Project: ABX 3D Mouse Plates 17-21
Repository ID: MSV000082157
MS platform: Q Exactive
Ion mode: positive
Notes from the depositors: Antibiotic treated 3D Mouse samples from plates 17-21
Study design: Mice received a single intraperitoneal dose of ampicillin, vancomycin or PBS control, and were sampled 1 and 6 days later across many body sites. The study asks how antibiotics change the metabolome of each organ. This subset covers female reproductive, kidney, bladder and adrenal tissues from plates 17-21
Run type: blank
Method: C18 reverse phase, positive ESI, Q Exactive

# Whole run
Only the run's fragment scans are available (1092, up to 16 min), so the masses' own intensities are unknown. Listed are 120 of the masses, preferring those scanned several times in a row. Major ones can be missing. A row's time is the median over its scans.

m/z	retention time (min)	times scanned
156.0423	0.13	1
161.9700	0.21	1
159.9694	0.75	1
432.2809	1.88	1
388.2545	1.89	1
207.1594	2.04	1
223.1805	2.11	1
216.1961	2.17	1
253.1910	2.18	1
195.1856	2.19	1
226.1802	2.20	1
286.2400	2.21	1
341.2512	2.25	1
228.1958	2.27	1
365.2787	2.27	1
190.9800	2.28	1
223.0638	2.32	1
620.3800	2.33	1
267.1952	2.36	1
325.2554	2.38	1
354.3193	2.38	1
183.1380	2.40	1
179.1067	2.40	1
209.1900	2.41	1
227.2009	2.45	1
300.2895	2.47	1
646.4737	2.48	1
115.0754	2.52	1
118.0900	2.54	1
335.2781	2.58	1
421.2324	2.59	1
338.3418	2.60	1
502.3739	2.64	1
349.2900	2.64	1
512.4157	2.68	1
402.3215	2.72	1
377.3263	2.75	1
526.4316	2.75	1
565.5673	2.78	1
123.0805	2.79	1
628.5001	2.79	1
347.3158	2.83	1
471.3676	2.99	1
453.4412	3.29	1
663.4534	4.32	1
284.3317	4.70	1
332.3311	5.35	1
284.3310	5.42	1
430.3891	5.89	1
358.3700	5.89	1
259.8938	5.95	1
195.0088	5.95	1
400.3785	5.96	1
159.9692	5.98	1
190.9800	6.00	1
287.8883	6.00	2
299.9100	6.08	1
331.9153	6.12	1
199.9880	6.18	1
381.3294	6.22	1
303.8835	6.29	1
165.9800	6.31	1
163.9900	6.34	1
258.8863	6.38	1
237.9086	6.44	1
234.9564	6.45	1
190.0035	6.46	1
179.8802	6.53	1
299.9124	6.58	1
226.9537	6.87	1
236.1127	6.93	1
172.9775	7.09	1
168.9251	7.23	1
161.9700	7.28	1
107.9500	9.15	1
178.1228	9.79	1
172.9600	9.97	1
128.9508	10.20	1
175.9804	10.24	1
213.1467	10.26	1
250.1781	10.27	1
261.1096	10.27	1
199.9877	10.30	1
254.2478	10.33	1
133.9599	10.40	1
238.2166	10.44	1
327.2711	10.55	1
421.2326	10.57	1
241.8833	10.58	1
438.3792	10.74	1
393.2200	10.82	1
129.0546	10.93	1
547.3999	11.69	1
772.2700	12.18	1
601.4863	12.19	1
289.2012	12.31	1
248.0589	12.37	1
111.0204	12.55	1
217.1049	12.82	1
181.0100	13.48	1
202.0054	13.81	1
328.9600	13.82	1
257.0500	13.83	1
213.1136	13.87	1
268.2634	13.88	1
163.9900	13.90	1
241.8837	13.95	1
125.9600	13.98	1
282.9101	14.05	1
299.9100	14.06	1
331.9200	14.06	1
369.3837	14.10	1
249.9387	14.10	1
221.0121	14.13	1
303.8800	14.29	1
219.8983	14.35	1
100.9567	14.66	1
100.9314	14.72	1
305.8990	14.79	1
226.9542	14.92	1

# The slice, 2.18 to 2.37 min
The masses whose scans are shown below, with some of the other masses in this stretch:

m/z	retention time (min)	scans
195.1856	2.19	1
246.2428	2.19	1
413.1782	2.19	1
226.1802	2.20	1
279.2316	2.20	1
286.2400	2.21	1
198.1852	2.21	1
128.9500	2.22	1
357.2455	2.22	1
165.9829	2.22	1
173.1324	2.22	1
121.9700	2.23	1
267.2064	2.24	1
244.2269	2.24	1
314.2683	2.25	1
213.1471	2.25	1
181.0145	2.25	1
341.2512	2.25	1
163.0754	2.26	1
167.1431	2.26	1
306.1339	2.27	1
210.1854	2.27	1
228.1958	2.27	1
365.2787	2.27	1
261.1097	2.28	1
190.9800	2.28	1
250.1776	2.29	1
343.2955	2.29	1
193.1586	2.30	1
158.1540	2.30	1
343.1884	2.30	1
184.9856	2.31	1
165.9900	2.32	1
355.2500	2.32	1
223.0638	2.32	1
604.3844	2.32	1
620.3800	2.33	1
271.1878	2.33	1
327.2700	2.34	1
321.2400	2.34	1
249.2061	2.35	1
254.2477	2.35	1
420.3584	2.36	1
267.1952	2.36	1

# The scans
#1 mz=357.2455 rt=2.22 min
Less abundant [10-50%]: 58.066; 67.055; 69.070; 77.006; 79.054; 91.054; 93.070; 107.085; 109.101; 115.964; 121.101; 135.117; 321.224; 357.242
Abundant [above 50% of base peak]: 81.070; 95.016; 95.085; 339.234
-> Precursor loses H2O to 339.234, 2 H2O to 321.224. No confident formula. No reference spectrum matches.

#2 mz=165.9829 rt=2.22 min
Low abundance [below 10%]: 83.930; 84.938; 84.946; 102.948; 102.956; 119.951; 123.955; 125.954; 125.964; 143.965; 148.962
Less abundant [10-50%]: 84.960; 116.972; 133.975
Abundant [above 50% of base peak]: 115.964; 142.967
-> Likely inorganic or metal-containing ion. Confidence 0.80.

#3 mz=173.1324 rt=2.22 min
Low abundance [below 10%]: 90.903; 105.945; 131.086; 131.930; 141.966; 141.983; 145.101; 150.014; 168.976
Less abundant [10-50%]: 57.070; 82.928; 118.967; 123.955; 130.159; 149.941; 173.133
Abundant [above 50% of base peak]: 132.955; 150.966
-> Ion formula probably C13H17+. The call may need more than this one scan. Much of the strong signal is not assigned to this ion.

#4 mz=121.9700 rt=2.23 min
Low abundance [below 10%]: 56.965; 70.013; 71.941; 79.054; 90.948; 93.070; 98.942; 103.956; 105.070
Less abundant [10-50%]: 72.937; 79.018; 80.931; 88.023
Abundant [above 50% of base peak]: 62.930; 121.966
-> Likely inorganic or metal-containing ion. Confidence 0.80.

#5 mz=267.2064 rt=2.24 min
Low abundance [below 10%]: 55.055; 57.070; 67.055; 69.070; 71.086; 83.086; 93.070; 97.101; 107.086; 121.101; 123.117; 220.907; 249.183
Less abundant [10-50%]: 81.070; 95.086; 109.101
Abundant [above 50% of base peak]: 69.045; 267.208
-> Ion formula probably C15H27N2O2+. Confidence 0.57.
Peak assignments:
  55.055 = C4H7+
  57.070 = C4H9+
  67.055 = C5H7+
  69.045 = C3H5N2+
  69.070 = C5H9+
  71.086 = C5H11+
  81.070 = C6H9+
  83.086 = C6H11+
  93.070 = C7H9+
  95.086 = C7H11+
  97.101 = C7H13+
  107.086 = C8H11+
  109.101 = C8H13+
  121.101 = C9H13+
  123.117 = C9H15+
  267.208 = C15H27N2O2+ precursor

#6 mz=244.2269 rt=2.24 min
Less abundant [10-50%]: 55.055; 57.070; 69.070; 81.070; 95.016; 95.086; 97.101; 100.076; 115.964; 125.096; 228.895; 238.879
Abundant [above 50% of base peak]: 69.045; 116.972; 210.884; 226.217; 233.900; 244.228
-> Ion formula C14H30NO2+; adduct and structure open.

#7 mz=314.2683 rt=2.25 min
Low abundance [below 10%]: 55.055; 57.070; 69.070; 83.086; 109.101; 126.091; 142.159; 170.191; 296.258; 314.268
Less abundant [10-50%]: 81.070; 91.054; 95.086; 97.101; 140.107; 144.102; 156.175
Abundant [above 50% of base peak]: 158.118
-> Formula C18H35NO3 ([M+H]+), rings plus double bonds: 2. No structure assigned.
Peak assignments:
  55.055 = C4H7+
  57.070 = C4H9+
  69.070 = C5H9+
  81.070 = C6H9+
  83.086 = C6H11+
  91.054 = C7H7+
  95.086 = C7H11+
  97.101 = C7H13+
  109.101 = C8H13+
  126.091 = C7H12NO+
  140.107 = C8H14NO+
  142.159 = C9H20N+
  144.102 = C7H14NO2+
  156.175 = C10H22N+
  158.118 = C8H16NO2+
  170.191 = C11H24N+
  296.258 = C18H34NO2+ (loss of H2O)
  314.268 = C18H36NO3+ precursor

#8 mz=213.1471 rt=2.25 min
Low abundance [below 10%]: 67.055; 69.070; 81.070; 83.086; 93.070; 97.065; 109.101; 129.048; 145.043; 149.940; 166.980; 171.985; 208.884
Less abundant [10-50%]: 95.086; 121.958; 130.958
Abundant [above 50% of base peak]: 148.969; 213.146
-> Likely inorganic or metal-containing ion. A better scan would help confirm this. Confidence 0.73.

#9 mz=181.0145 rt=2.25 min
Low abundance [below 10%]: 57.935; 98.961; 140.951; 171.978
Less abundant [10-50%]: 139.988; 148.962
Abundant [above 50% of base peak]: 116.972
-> Likely inorganic or metal-containing ion. Confidence 0.80.

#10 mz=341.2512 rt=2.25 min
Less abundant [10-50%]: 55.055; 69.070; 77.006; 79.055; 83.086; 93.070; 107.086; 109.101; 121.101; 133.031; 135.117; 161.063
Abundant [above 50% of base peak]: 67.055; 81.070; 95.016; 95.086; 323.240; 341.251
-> The ion is best explained as C20H37O2S+.
Peak assignments:
  55.055 = C4H7+
  67.055 = C5H7+
  69.070 = C5H9+
  77.006 = C2H5OS+
  79.055 = C6H7+
  81.070 = C6H9+
  83.086 = C6H11+
  93.070 = C7H9+
  95.016 = C2H7O2S+
  95.086 = C7H11+
  107.086 = C8H11+
  109.101 = C8H13+
  121.101 = C9H13+
  133.031 = C5H9O2S+
  135.117 = C10H15+
  161.063 = C7H13O2S+
  323.240 = C20H35OS+ (loss of H2O)
  341.251 = C20H37O2S+ precursor

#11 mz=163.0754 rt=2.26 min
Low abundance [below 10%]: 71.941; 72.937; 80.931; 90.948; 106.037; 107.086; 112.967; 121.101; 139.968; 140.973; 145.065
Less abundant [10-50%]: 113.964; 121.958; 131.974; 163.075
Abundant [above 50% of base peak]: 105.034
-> Ion formula C10H11O2+; adduct and structure open. May be an in-source fragment. Confidence 0.98.
Peak assignments:
  105.034 = C7H5O+ (loss of C3H6O)
  107.086 = C8H11+ (loss of C2O2)
  145.065 = C10H9O+ (loss of H2O)
  163.075 = C10H11O2+ precursor

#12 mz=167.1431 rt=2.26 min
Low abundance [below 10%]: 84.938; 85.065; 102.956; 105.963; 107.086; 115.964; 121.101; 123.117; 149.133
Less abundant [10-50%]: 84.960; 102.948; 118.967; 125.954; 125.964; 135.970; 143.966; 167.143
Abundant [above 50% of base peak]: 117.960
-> Ion formula probably C11H19O+. Much of the strong signal is not assigned to this ion.

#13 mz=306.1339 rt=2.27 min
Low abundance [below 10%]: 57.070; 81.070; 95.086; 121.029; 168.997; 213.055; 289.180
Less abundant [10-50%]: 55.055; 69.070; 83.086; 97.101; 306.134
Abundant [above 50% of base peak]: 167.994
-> Ion formula probably C17H24NS2+. Confidence 0.51.
Peak assignments:
  55.055 = C4H7+
  57.070 = C4H9+
  69.070 = C5H9+
  81.070 = C6H9+
  83.086 = C6H11+
  97.101 = C7H13+
  167.994 = C7H6NS2+
  306.134 = C17H24NS2+ precursor

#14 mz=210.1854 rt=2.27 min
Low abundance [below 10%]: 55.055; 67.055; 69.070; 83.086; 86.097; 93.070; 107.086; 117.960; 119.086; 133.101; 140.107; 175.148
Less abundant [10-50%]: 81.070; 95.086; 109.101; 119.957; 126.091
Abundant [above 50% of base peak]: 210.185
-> Ion formula C13H24NO+; adduct and structure open. Another ion of the same compound would help confirm this. Confidence 0.98.
Peak assignments:
  55.055 = C4H7+
  67.055 = C5H7+
  69.070 = C5H9+
  81.070 = C6H9+
  83.086 = C6H11+
  86.097 = C5H12N+
  93.070 = C7H9+
  95.086 = C7H11+
  107.086 = C8H11+
  109.101 = C8H13+
  126.091 = C7H12NO+ (loss of C6H12)
  133.101 = C10H13+
  140.107 = C8H14NO+ (loss of C5H10)
  175.148 = C13H19+ (loss of H2O + NH3)
  210.185 = C13H24NO+ precursor

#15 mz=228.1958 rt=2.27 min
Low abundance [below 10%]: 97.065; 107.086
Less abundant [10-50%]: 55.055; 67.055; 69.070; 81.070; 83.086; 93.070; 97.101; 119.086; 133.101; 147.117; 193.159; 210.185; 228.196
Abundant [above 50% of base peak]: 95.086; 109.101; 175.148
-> Ion formula C13H26NO2+; adduct and structure open. Confidence 1.00. Class: Fatty Acyls.
Peak assignments:
  55.055 = C4H7+
  67.055 = C5H7+
  69.070 = C5H9+
  81.070 = C6H9+
  83.086 = C6H11+
  93.070 = C7H9+
  95.086 = C7H11+
  97.065 = C6H9O+
  97.101 = C7H13+
  107.086 = C8H11+
  109.101 = C8H13+
  119.086 = C9H11+
  133.101 = C10H13+
  147.117 = C11H15+
  175.148 = C13H19+ (loss of 2 H2O + NH3)
  193.159 = C13H21O+ (loss of H2O + NH3)
  210.185 = C13H24NO+ (loss of H2O)
  228.196 = C13H26NO2+ precursor

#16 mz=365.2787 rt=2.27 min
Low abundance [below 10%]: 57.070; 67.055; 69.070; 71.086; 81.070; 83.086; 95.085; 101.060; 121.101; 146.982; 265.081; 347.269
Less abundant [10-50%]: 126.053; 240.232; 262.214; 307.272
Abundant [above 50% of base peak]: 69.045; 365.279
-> Ion formula probably C19H38N2NaO3+. Confidence 0.87. Class: Carboxylic acids and derivatives. Another ion of the same compound would help confirm this.
Peak assignments:
  57.070 = C4H9+
  69.045 = C3H5N2+
  71.086 = C5H11+
  81.070 = C6H9+
  83.086 = C6H11+
  95.085 = C7H11+
  101.060 = C5H9O2+
  121.101 = C9H13+
  126.053 = C4H9NNaO2+
  240.232 = C15H30NO+
  262.214 = C15H29NNaO+
  307.272 = C17H36N2NaO+ (loss of C2H2O2)
  347.269 = C19H36N2NaO2+ (loss of H2O)
  365.279 = C19H38N2NaO3+ precursor

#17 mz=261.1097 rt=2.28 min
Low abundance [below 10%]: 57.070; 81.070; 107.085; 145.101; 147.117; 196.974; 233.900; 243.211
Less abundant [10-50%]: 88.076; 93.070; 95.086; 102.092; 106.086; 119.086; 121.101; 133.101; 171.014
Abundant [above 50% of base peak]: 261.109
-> Ion formula probably C13H18NaO4+. Confidence 0.61.
Peak assignments:
  57.070 = C4H9+
  81.070 = C6H9+
  93.070 = C7H9+
  95.086 = C7H11+
  107.085 = C8H11+
  119.086 = C9H11+
  121.101 = C9H13+
  133.101 = C10H13+
  145.101 = C11H13+
  147.117 = C11H15+
  261.109 = C13H18NaO4+ precursor

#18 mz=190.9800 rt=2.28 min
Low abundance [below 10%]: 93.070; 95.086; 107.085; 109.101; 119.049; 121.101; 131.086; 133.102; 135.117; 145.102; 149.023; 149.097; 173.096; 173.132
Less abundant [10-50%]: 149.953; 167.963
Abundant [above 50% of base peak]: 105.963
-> No confident formula. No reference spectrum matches.

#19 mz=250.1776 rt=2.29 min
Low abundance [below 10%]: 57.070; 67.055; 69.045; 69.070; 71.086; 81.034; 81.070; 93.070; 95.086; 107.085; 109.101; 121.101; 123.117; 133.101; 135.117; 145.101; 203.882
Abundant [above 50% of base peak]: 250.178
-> Likely formula C13H25NO2 ([M+Na]+, ion C13H25NNaO2+). Another ion of the same compound would help confirm this. Confidence 0.80.
Peak assignments:
  57.070 = C4H9+
  67.055 = C5H7+
  69.070 = C5H9+
  71.086 = C5H11+
  81.034 = C5H5O+
  81.070 = C6H9+
  93.070 = C7H9+
  95.086 = C7H11+
  107.085 = C8H11+
  109.101 = C8H13+
  121.101 = C9H13+
  123.117 = C9H15+
  133.101 = C10H13+
  135.117 = C10H15+
  145.101 = C11H13+
  250.178 = C13H25NNaO2+ precursor

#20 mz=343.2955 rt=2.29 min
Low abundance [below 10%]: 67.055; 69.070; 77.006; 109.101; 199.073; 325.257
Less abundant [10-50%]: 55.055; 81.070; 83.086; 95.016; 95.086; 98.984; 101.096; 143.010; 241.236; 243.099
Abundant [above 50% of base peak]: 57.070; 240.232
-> Ion formula C19H39N2O3+; adduct and structure open. Confidence 1.00. Class: Carboxylic acids and derivatives.
Peak assignments:
  55.055 = C4H7+
  57.070 = C4H9+
  67.055 = C5H7+
  69.070 = C5H9+
  81.070 = C6H9+
  83.086 = C6H11+
  95.086 = C7H11+
  101.096 = C6H13O+
  109.101 = C8H13+
  240.232 = C15H30NO+

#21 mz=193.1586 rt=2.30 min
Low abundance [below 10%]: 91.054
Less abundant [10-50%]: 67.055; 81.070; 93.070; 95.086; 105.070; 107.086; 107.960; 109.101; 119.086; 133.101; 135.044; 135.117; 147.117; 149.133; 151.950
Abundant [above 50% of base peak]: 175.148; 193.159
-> Ion formula C13H21O+; adduct and structure open. May be an in-source fragment. Confidence 1.00.
Peak assignments:
  67.055 = C5H7+
  81.070 = C6H9+
  91.054 = C7H7+
  93.070 = C7H9+
  95.086 = C7H11+ (loss of C6H10O)
  105.070 = C8H9+ (loss of C5H12O)
  107.086 = C8H11+ (loss of C5H10O)
  109.101 = C8H13+ (loss of C5H8O)
  119.086 = C9H11+ (loss of C4H10O)
  133.101 = C10H13+ (loss of C3H8O)
  135.117 = C10H15+ (loss of C3H6O)
  147.117 = C11H15+ (loss of C2H6O)
  149.133 = C11H17+ (loss of C2H4O)
  175.148 = C13H19+ (loss of H2O)
  193.159 = C13H21O+ precursor

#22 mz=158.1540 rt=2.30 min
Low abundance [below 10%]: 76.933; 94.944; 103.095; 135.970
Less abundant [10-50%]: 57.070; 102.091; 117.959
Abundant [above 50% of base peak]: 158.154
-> Likely formula C9H19NO ([M+H]+, ion C9H20NO+). Confidence 0.91.
Peak assignments:
  57.070 = C4H9+
  102.091 = C5H12NO+ (loss of C4H8)
  158.154 = C9H20NO+ precursor

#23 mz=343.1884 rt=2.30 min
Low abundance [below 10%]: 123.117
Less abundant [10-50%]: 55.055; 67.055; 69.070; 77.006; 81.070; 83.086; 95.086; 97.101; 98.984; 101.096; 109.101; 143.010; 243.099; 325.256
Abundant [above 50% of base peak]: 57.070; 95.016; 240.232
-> No confident formula. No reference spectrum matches.

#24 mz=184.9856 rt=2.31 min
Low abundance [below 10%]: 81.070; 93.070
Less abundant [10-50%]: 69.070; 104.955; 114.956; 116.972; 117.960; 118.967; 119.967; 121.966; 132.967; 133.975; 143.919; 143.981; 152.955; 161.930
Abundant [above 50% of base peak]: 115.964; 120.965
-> Likely inorganic or metal-containing ion. A better scan would help confirm this. Confidence 0.78.

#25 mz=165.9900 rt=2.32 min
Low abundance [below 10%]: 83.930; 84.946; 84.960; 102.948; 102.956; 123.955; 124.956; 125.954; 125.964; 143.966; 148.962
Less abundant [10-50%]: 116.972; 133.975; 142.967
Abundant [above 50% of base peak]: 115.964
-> Likely inorganic or metal-containing ion. Confidence 0.80.

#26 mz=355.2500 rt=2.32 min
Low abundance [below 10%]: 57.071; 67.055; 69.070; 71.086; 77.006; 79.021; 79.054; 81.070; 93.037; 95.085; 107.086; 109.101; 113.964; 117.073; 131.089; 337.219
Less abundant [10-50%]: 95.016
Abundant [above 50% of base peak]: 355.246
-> No confident formula. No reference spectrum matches.

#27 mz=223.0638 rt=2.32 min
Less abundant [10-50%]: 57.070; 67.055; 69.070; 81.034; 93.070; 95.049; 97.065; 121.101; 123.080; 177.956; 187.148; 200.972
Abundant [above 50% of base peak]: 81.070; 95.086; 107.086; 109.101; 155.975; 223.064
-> No confident formula. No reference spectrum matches.

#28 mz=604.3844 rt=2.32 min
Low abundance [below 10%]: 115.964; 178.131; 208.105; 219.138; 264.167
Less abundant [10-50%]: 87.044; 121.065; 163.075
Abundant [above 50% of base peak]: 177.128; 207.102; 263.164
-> Likely Cc1cc(CCC(=O)OCCOCCOCCOC(=O)CCc2cc(C)c(O)c(C(C)(C)C)c2)cc(C(C)(C)C)c1O (C34H50O8, [M+NH4]+). Confidence 0.85. Class: Benzene and substituted derivatives.
Possible structures for C34H50O8 [M+NH4]+ (probability):
  Cc1cc(CCC(=O)OCCOCCOCCOC(=O)CCc2cc(C)c(O)c(C(C)(C)C)c2)cc(C(C)(C)C)c1O (0.85)
  none of these (0.15)
Peak assignments:
  87.044 = C4H7O2+
  121.065 = C8H9O+
  163.075 = C10H11O2+
  177.128 = C12H17O+
  207.102 = C12H15O3+
  219.138 = C14H19O2+
  263.164 = C16H23O3+

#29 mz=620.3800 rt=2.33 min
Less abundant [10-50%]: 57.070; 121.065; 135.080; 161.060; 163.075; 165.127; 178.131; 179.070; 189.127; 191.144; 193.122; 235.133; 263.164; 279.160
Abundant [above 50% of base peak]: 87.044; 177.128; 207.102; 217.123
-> Ranked ion formulas (unconfirmed): C34H54NO9+, score 0.70. If right, neutral C34H50O9, [M+NH4]+. Under C34H54NO9+: assigned product ions: 279.160 C16H23O4+, 263.164 C16H23O3+, 235.133 C14H19O3+, 217.123 C14H17O2+, 207.102 C12H15O3+, 193.122 C12H17O2+, 191.144 C13H19O+, 189.127 C13H17O+, 179.070 C10H11O3+, 177.128 C12H17O+, 165.127 C11H17O+, 163.075 C10H11O2+, 161.060 C10H9O2+, 135.080 C9H11O+, 121.065 C8H9O+, 87.044 C4H7O2+, 57.070 C4H9+. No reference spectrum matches.

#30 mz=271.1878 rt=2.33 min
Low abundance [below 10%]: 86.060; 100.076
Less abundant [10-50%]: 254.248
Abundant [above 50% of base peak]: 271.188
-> No confident formula. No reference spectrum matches.

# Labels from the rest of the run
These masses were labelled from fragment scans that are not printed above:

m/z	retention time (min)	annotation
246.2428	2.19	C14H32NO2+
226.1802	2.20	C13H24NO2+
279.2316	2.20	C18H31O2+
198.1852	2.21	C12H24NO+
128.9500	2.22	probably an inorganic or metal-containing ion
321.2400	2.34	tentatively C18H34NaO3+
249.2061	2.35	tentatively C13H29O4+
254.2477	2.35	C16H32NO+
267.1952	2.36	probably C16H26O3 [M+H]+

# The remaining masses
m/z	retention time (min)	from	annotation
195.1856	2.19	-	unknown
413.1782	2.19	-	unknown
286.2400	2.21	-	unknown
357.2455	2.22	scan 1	unknown
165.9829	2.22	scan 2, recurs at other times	probably an inorganic or metal-containing ion (perhaps background, or a peak's tail)
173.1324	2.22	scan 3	tentatively C13H17+ (the spectrum may be mixed)
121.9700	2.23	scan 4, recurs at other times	probably an inorganic or metal-containing ion (perhaps background, or a peak's tail)
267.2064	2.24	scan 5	tentatively C15H27N2O2+
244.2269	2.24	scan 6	probably C14H30NO2+
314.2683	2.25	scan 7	probably C18H35NO3 [M+H]+
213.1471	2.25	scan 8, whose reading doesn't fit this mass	unknown
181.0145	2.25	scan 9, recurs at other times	probably an inorganic or metal-containing ion (perhaps background, or a peak's tail)
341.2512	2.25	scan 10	C20H37O2S+
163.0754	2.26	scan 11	C10H11O2+
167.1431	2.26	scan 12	tentatively C11H19O+ (the spectrum may be mixed)
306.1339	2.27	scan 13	tentatively C17H24NS2+
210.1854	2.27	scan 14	probably C13H24NO+
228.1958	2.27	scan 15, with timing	probably [M+H]+ of the molecule that gives 250.1776 (C13H25NO2)
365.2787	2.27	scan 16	tentatively C19H38N2NaO3+
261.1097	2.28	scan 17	tentatively C13H18NaO4+
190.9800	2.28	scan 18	unknown
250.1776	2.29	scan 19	probably C13H25NO2 [M+Na]+
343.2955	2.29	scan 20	C19H39N2O3+
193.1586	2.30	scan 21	C13H21O+
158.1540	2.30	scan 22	probably C9H19NO [M+H]+
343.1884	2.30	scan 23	unknown
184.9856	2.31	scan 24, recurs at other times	probably an inorganic or metal-containing ion (perhaps background, or a peak's tail)
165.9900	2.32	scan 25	probably an inorganic or metal-containing ion
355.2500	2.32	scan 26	unknown
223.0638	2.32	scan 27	unknown
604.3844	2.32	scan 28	likely Cc1cc(CCC(=O)OCCOCCOCCOC(=O)CCc2cc(C)c(O)c(C(C)(C)C)c2)cc(C(C)(C)C)c1O, C34H50O8 [M+NH4]+, usually a lab contaminant
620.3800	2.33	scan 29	unknown
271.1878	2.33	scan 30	unknown
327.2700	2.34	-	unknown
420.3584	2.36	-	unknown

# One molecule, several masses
- At 2.29 min, 2 masses probably come from one molecule, C13H25NO2: 250.1776 [M+Na]+ and 228.1958 [M+H]+.